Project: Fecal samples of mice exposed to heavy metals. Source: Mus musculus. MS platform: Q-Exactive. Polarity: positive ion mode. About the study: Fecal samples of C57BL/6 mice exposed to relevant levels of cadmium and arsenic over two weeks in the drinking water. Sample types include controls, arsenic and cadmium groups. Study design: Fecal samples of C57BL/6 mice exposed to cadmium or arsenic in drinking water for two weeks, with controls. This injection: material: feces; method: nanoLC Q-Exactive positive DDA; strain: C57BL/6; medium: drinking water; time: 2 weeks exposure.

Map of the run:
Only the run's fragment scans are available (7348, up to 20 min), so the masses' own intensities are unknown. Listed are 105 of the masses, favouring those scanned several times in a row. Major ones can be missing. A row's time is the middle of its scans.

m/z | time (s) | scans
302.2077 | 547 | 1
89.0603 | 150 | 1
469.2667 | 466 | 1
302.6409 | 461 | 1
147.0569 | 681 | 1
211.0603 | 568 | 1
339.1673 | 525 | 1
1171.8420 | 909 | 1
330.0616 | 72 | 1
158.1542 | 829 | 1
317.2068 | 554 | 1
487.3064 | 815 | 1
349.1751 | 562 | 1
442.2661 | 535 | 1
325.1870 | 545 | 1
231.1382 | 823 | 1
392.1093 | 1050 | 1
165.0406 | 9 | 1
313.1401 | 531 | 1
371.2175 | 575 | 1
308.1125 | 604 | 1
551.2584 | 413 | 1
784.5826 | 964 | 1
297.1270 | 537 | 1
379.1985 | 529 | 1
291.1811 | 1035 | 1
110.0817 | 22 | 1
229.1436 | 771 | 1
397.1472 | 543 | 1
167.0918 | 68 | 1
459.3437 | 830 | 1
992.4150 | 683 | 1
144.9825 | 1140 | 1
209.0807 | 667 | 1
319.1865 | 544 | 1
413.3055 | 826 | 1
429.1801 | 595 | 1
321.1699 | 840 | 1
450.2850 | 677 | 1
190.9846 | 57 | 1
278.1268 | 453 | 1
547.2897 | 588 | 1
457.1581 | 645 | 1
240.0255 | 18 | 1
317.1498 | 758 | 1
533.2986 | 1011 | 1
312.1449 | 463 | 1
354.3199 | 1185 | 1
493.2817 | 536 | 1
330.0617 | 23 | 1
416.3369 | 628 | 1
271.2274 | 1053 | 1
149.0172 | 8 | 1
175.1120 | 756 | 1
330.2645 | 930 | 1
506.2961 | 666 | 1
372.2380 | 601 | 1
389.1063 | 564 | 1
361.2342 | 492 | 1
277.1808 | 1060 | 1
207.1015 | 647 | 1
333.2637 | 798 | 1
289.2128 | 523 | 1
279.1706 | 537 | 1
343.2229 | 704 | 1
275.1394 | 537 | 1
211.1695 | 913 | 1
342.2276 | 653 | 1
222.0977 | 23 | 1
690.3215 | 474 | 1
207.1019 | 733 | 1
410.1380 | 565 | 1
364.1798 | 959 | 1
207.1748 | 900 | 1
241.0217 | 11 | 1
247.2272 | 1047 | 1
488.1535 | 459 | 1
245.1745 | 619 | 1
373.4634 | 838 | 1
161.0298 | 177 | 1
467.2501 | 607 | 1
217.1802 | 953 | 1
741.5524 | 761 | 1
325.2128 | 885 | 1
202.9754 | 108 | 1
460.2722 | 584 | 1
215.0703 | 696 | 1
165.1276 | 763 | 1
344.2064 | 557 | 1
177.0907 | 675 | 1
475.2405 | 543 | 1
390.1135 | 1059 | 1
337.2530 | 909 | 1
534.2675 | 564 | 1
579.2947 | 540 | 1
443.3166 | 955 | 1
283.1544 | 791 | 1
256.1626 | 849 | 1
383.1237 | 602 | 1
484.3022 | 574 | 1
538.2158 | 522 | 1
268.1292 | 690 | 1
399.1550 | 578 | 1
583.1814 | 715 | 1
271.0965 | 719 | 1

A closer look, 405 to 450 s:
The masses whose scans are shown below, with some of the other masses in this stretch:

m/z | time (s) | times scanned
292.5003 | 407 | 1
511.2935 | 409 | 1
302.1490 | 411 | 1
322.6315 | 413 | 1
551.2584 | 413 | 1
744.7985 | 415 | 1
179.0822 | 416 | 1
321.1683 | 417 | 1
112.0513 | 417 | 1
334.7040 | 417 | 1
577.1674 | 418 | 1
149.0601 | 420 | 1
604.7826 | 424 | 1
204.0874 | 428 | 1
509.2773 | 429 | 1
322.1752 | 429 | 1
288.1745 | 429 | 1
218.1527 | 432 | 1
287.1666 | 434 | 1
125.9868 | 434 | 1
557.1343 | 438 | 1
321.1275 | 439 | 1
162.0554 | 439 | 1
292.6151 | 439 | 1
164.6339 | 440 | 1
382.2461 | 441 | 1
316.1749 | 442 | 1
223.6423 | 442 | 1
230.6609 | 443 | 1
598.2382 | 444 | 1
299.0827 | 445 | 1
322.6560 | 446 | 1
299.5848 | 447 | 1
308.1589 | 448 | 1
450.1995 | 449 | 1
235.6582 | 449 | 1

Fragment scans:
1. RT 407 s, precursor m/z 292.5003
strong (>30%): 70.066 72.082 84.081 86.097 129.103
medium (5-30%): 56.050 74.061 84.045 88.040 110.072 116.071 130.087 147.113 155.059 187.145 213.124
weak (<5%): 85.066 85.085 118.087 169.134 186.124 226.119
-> Small ions: 88.040 C3H6NO2+, 86.097 C5H12N+, 84.081 C5H10N+, 84.045 C4H6NO+, 74.061 C3H8NO+, 72.082 C4H10N+, 70.066 C4H8N+, 56.050 C3H6N+. Commonly read as 86.097 (leucine or isoleucine immonium), 84.081 (lysine or pipecolate immonium), 84.045 (glutamate or glutamine fragment), though other structures fit.

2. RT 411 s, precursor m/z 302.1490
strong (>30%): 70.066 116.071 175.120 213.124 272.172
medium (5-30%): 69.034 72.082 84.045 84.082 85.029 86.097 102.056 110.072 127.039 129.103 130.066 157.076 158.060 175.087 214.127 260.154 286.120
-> Small ions: 157.076 C10H9N2+, 130.066 C9H8N+, 116.071 C5H10NO2+, 102.056 C4H8NO2+, 86.097 C5H12N+, 85.029 C4H5O2+, 84.082 C5H10N+, 84.045 C4H6NO+, 72.082 C4H10N+, 70.066 C4H8N+, 69.034 C4H5O+. Commonly read as 130.066 (indole methylene), 84.082 (lysine or pipecolate immonium), 84.045 (glutamate or glutamine fragment), though other structures fit.

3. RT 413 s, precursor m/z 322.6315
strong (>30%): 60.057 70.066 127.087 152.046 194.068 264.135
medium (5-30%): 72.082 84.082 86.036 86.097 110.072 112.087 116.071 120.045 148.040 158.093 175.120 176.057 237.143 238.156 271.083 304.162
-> Small ions: 116.071 C5H10NO2+, 86.097 C5H12N+, 84.082 C5H10N+, 72.082 C4H10N+, 70.066 C4H8N+. Commonly read as 84.082 (lysine or pipecolate immonium), 70.066 (proline immonium), though other structures fit.

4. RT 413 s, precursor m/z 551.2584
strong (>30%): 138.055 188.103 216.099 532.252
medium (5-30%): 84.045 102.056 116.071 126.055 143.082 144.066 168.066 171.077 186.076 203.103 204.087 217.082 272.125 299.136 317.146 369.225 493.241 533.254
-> Small ions: 171.077 C7H11N2O3+, 144.066 C6H10NO3+, 143.082 C6H11N2O2+, 116.071 C5H10NO2+, 102.056 C4H8NO2+, 84.045 C4H6NO+. Commonly read as 84.045 (glutamate or glutamine fragment), though other structures fit.

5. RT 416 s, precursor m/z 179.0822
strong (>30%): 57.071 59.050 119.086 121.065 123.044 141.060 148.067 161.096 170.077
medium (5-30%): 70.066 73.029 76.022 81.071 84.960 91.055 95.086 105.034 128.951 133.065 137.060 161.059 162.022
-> Tentative composition C9H11N2O2+.

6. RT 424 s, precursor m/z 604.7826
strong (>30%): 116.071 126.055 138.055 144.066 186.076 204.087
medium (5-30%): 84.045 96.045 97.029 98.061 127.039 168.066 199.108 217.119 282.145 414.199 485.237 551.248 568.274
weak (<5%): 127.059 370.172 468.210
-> Small ions: 144.066 C6H10NO3+, 116.071 C5H10NO2+, 98.061 C5H8NO+, 97.029 C5H5O2+, 96.045 C5H6NO+, 84.045 C4H6NO+. Commonly read as 84.045 (glutamate or glutamine fragment), though other structures fit.

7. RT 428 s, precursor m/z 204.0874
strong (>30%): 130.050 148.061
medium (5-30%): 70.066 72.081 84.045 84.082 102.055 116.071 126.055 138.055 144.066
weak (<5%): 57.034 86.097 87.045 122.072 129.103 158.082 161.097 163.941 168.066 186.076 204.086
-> [M+H]+ of C8H13NO5; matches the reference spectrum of CCC(=O)NC(CCC(=O)O)C(=O)O.
Fragment ions:
  204.086 C8H14NO5+ precursor
  186.076 C8H12NO4+ (loss of H2O)
  168.066 C8H10NO3+ (loss of 2 H2O)
  158.082 C7H12NO3+ (loss of CH2O2)
  148.061 C5H10NO4+ (*NC(CCC(=O)O)C(=O)O)
  144.066 C6H10NO3+ (*CC(NC(=O)CC)C(=O)O)
  138.055 C7H8NO2+
  130.050 C5H8NO3+ (*C(NC(=O)CC)C(=O)O)
  126.055 C6H8NO2+ (loss of C2H6O3)
  116.071 C5H10NO2+ (loss of C3H4O3)
  102.055 C4H8NO2+
  87.045 C4H7O2+
  86.097 C5H12N+
  84.082 C5H10N+
  84.045 C4H6NO+
  72.081 C4H10N+
  70.066 C4H8N+
  57.034 C3H5O+

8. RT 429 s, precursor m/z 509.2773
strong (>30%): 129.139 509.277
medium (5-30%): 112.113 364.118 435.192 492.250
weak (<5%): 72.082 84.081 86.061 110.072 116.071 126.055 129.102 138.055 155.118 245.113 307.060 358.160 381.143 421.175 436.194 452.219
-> C28H37N4O5+; most likely C28H36N4O5 as [M+H]+. No structure assigned.
Fragment ions:
  509.277 C28H37N4O5+ precursor
  492.250 C28H34N3O5+ (loss of NH3)
  452.219 C25H30N3O5+ (loss of C3H7N)
  435.192 C25H27N2O5+ (loss of C3H10N2)
  421.175 C24H25N2O5+ (loss of C4H12N2)
  245.113 C10H17N2O5+
  155.118 C8H15N2O+
  138.055 C7H8NO2+
  129.139 C7H17N2+
  126.055 C6H8NO2+
  112.113 C7H14N+
  84.081 C5H10N+
  72.082 C4H10N+

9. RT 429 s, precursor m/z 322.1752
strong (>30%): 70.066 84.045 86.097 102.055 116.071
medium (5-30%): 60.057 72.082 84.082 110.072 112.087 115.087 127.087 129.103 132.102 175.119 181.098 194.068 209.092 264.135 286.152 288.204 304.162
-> Tentative composition C14H25N3NaO4+. This spectrum alone may not be enough to confirm it.
Ranked candidates for C14H25N3O4 [M+Na]+:
  Leu-Ala-Pro, CC(C)CC(N)C(=O)NC(C)C(=O)N1CCCC1C(=O)O (12%)
  Ile-Ala-Pro, CCC(C)C(N)C(=O)NC(C)C(=O)N1CCCC1C(=O)O (5%)
  not listed (83%)
Fragment ions:
  209.092 C10H13N2O3+
  181.098 C9H13N2O2+
  132.102 C6H14NO2+
  129.103 C6H13N2O+
  127.087 C6H11N2O+
  116.071 C5H10NO2+
  115.087 C5H11N2O+
  112.087 C5H10N3+
  110.072 C5H8N3+
  102.055 C4H8NO2+
  86.097 C5H12N+
  84.082 C5H10N+
  84.045 C4H6NO+
  72.082 C4H10N+
  70.066 C4H8N+

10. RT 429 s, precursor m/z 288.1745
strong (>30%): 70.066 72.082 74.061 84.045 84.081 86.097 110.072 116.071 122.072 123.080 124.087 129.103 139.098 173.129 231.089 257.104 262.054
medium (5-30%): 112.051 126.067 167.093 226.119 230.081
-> Ranked ion formulas (unconfirmed): C13H26N3O2S+, score 0.15. Small ions: 126.067 C5H8N3O+, 116.071 C5H10NO2+, 86.097 C5H12N+, 84.081 C5H10N+, 84.045 C4H6NO+, 74.061 C3H8NO+, 72.082 C4H10N+, 70.066 C4H8N+. Commonly read as 86.097 (leucine or isoleucine immonium), 84.081 (lysine or pipecolate immonium), 84.045 (glutamate or glutamine fragment), though other structures fit.

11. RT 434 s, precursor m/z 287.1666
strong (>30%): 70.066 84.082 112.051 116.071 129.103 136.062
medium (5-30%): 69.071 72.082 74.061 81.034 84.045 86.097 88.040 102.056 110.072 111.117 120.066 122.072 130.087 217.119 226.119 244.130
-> Small ions: 122.072 C6H8N3+, 111.117 C8H15+, 86.097 C5H12N+, 84.082 C5H10N+, 84.045 C4H6NO+, 81.034 C5H5O+, 74.061 C3H8NO+, 72.082 C4H10N+, 70.066 C4H8N+, 69.071 C5H9+. Commonly read as 86.097 (leucine or isoleucine immonium), 84.082 (lysine or pipecolate immonium), 70.066 (proline immonium), though other structures fit.

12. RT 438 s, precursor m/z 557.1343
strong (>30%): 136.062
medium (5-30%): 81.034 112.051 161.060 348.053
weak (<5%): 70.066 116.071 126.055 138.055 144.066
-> [M+H]+ of C19H25N8O8PS; a weak lead is Nc1ccn(C2CC(OP(O)(=S)OCC3OC(n4cnc5c(N)ncnc54)CC3O)C(CO)O2)c(=O)n1 or something close to it.
Ranked candidates for C19H25N8O8PS [M+H]+:
  Nc1ccn(C2CC(OP(O)(=S)OCC3OC(n4cnc5c(N)ncnc54)CC3O)C(CO)O2)c(=O)n1 (22%)
  Nc1ccn(C2CC(OP(O)(=S)OC3CC(n4cnc5c(N)ncnc54)OC3CO)C(CO)O2)c(=O)n1 (4%)
  not listed (74%)
Fragment ions:
  136.062 C5H6N5+
  112.051 C4H6N3O+
  81.034 C5H5O+
  70.066 C4H8N+

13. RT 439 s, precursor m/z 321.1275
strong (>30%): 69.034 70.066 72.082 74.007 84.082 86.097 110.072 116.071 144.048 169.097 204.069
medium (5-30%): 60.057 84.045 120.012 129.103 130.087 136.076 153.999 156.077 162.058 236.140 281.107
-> Ranked ion formulas (unconfirmed): C16H21N2O3S+, score 0.62. If right, neutral C16H20N2O3S, [M+H]+. Under C16H21N2O3S+: fragments: 204.069 C8H14NO3S+, 169.097 C8H13N2O2+, 162.058 C6H12NO2S+, 144.048 C6H10NOS+, 136.076 C8H10NO+, 130.087 C6H12NO2+, 129.103 C6H13N2O+, 120.012 C3H6NO2S+, 116.071 C5H10NO2+, 86.097 C5H12N+, 84.082 C5H10N+, 84.045 C4H6NO+, 74.007 C2H4NS+, 72.082 C4H10N+, 70.066 C4H8N+, 69.034 C4H5O+.

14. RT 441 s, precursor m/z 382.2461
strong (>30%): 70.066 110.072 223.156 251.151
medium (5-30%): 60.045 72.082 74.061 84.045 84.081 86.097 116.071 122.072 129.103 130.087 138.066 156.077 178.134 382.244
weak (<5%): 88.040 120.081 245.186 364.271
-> [M+H]+ of C18H31N5O4; a weak lead is CCC(C)C(NC(=O)C(Cc1cnc[nH]1)NC(=O)C(N)CC(C)C)C(=O)O or something close to it.
Fragment ions:
  382.244 C18H32N5O4+ precursor
  251.151 C12H19N4O2+
  223.156 C11H19N4O+
  178.134 C10H16N3+
  156.077 C6H10N3O2+
  138.066 C6H8N3O+
  130.087 C6H12NO2+
  129.103 C6H13N2O+
  122.072 C6H8N3+
  120.081 C8H10N+
  116.071 C5H10NO2+
  110.072 C5H8N3+
  88.040 C3H6NO2+
  86.097 C5H12N+
  84.081 C5H10N+
  84.045 C4H6NO+
  74.061 C3H8NO+
  72.082 C4H10N+
  70.066 C4H8N+
  60.045 C2H6NO+

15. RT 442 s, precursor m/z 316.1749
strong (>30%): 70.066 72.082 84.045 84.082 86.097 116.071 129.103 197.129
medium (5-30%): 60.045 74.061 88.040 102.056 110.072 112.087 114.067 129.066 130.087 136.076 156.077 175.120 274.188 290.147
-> Ranked ion formulas (unconfirmed): C15H26NO6+, score 0.29. Small ions: 156.077 C6H10N3O2+, 129.066 C5H9N2O2+, 116.071 C5H10NO2+, 102.056 C4H8NO2+, 88.040 C3H6NO2+, 86.097 C5H12N+, 84.082 C5H10N+, 84.045 C4H6NO+, 74.061 C3H8NO+, 72.082 C4H10N+, 70.066 C4H8N+, 60.045 C2H6NO+. Commonly read as 86.097 (leucine or isoleucine immonium), 84.082 (lysine or pipecolate immonium), 84.045 (glutamate or glutamine fragment), though other structures fit.

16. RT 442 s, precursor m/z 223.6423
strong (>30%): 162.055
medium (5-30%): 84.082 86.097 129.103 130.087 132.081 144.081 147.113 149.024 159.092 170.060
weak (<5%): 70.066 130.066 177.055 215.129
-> Unassigned.

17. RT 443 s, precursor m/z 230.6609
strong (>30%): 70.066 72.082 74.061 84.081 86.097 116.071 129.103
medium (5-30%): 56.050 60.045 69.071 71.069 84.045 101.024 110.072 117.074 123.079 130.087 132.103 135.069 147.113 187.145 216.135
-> Unknown.

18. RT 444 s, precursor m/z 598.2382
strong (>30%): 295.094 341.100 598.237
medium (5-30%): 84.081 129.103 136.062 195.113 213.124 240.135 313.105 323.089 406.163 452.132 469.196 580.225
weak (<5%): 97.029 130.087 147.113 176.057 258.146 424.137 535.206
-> C26H32N9O8+; most likely C26H31N9O8 as [M+H]+. No structure assigned.
Ranked candidates for C26H31N9O8 [M+H]+:
  NCCCCC(NC(=O)CCC(NC(=O)c1ccc(N(C=O)Cc2cnc3nc(N)[nH]c(=O)c3n2)cc1)C(=O)O)C(=O)O (in silico) (9%)
  Nc1nc2ncc(CN(C=O)c3ccc(C(=O)NC(CCC(=O)NCCCCC(N)C(=O)O)C(=O)O)cc3)nc2c(=O)[nH]1 (in silico) (3%)
  not listed (88%)
Fragment ions:
  598.237 C26H32N9O8+ precursor
  535.206 C25H27N8O6+ (loss of CH5NO2)
  469.196 C21H25N8O5+
  452.132 C20H18N7O6+
  240.135 C11H18N3O3+
  213.124 C10H17N2O3+
  195.113 C10H15N2O2+
  147.113 C6H15N2O2+
  136.062 C5H6N5+
  130.087 C6H12NO2+
  129.103 C6H13N2O+
  84.081 C5H10N+

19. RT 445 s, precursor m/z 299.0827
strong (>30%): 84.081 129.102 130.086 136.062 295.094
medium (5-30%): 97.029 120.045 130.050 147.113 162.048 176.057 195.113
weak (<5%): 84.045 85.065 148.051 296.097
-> Small ions: 130.050 C5H8NO3+, 84.081 C5H10N+. Commonly read as 84.081 (lysine or pipecolate immonium), though other structures fit.

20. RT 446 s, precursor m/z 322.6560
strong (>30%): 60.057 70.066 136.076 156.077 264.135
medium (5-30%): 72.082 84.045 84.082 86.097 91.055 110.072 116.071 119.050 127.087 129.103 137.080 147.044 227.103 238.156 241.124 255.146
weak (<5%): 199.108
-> Small ions: 116.071 C5H10NO2+, 91.055 C7H7+, 86.097 C5H12N+, 84.082 C5H10N+, 84.045 C4H6NO+, 72.082 C4H10N+, 70.066 C4H8N+. Commonly read as 84.082 (lysine or pipecolate immonium), 70.066 (proline immonium), though other structures fit.

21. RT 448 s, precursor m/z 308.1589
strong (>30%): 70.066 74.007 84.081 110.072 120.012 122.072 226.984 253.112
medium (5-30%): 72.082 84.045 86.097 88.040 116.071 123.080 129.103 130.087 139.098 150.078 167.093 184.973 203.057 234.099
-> Small ions: 139.098 C6H11N4+, 116.071 C5H10NO2+, 88.040 C3H6NO2+, 86.097 C5H12N+, 84.081 C5H10N+, 84.045 C4H6NO+, 72.082 C4H10N+, 70.066 C4H8N+. Commonly read as 86.097 (leucine or isoleucine immonium), 84.081 (lysine or pipecolate immonium), 70.066 (proline immonium), though other structures fit.

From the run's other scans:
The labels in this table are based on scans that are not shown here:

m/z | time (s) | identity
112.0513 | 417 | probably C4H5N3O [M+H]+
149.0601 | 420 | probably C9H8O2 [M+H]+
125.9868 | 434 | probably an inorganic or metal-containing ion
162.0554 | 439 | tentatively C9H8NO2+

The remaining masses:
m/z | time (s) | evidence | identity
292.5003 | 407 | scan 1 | unknown
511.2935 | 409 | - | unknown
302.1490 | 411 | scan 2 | unknown
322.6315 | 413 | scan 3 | unknown
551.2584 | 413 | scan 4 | unknown
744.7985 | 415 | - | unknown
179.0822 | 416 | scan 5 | tentatively C9H11N2O2+
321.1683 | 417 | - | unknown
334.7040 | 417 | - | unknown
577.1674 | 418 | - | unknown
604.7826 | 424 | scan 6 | unknown
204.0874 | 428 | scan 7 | putatively CCC(=O)NC(CCC(=O)O)C(=O)O, C8H13NO5 [M+H]+
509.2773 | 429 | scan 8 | probably C28H36N4O5 [M+H]+
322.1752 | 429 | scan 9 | tentatively C14H25N3NaO4+
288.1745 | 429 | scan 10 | unknown
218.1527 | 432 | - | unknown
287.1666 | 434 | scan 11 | unknown
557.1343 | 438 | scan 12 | tentatively Nc1ccn(C2CC(OP(O)(=S)OCC3OC(n4cnc5c(N)ncnc54)CC3O)C(CO)O2)c(=O)n1 or an isomer, C19H25N8O8PS [M+H]+
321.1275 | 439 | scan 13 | unknown
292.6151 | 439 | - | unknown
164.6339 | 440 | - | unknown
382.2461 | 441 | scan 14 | tentatively CCC(C)C(NC(=O)C(Cc1cnc[nH]1)NC(=O)C(N)CC(C)C)C(=O)O or an isomer, C18H31N5O4 [M+H]+
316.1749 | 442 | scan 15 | unknown
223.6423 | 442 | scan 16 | unknown
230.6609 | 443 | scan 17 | unknown
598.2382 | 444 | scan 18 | probably C26H31N9O8 [M+H]+
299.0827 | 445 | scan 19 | unknown
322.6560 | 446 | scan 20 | unknown
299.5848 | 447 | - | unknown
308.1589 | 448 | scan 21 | unknown
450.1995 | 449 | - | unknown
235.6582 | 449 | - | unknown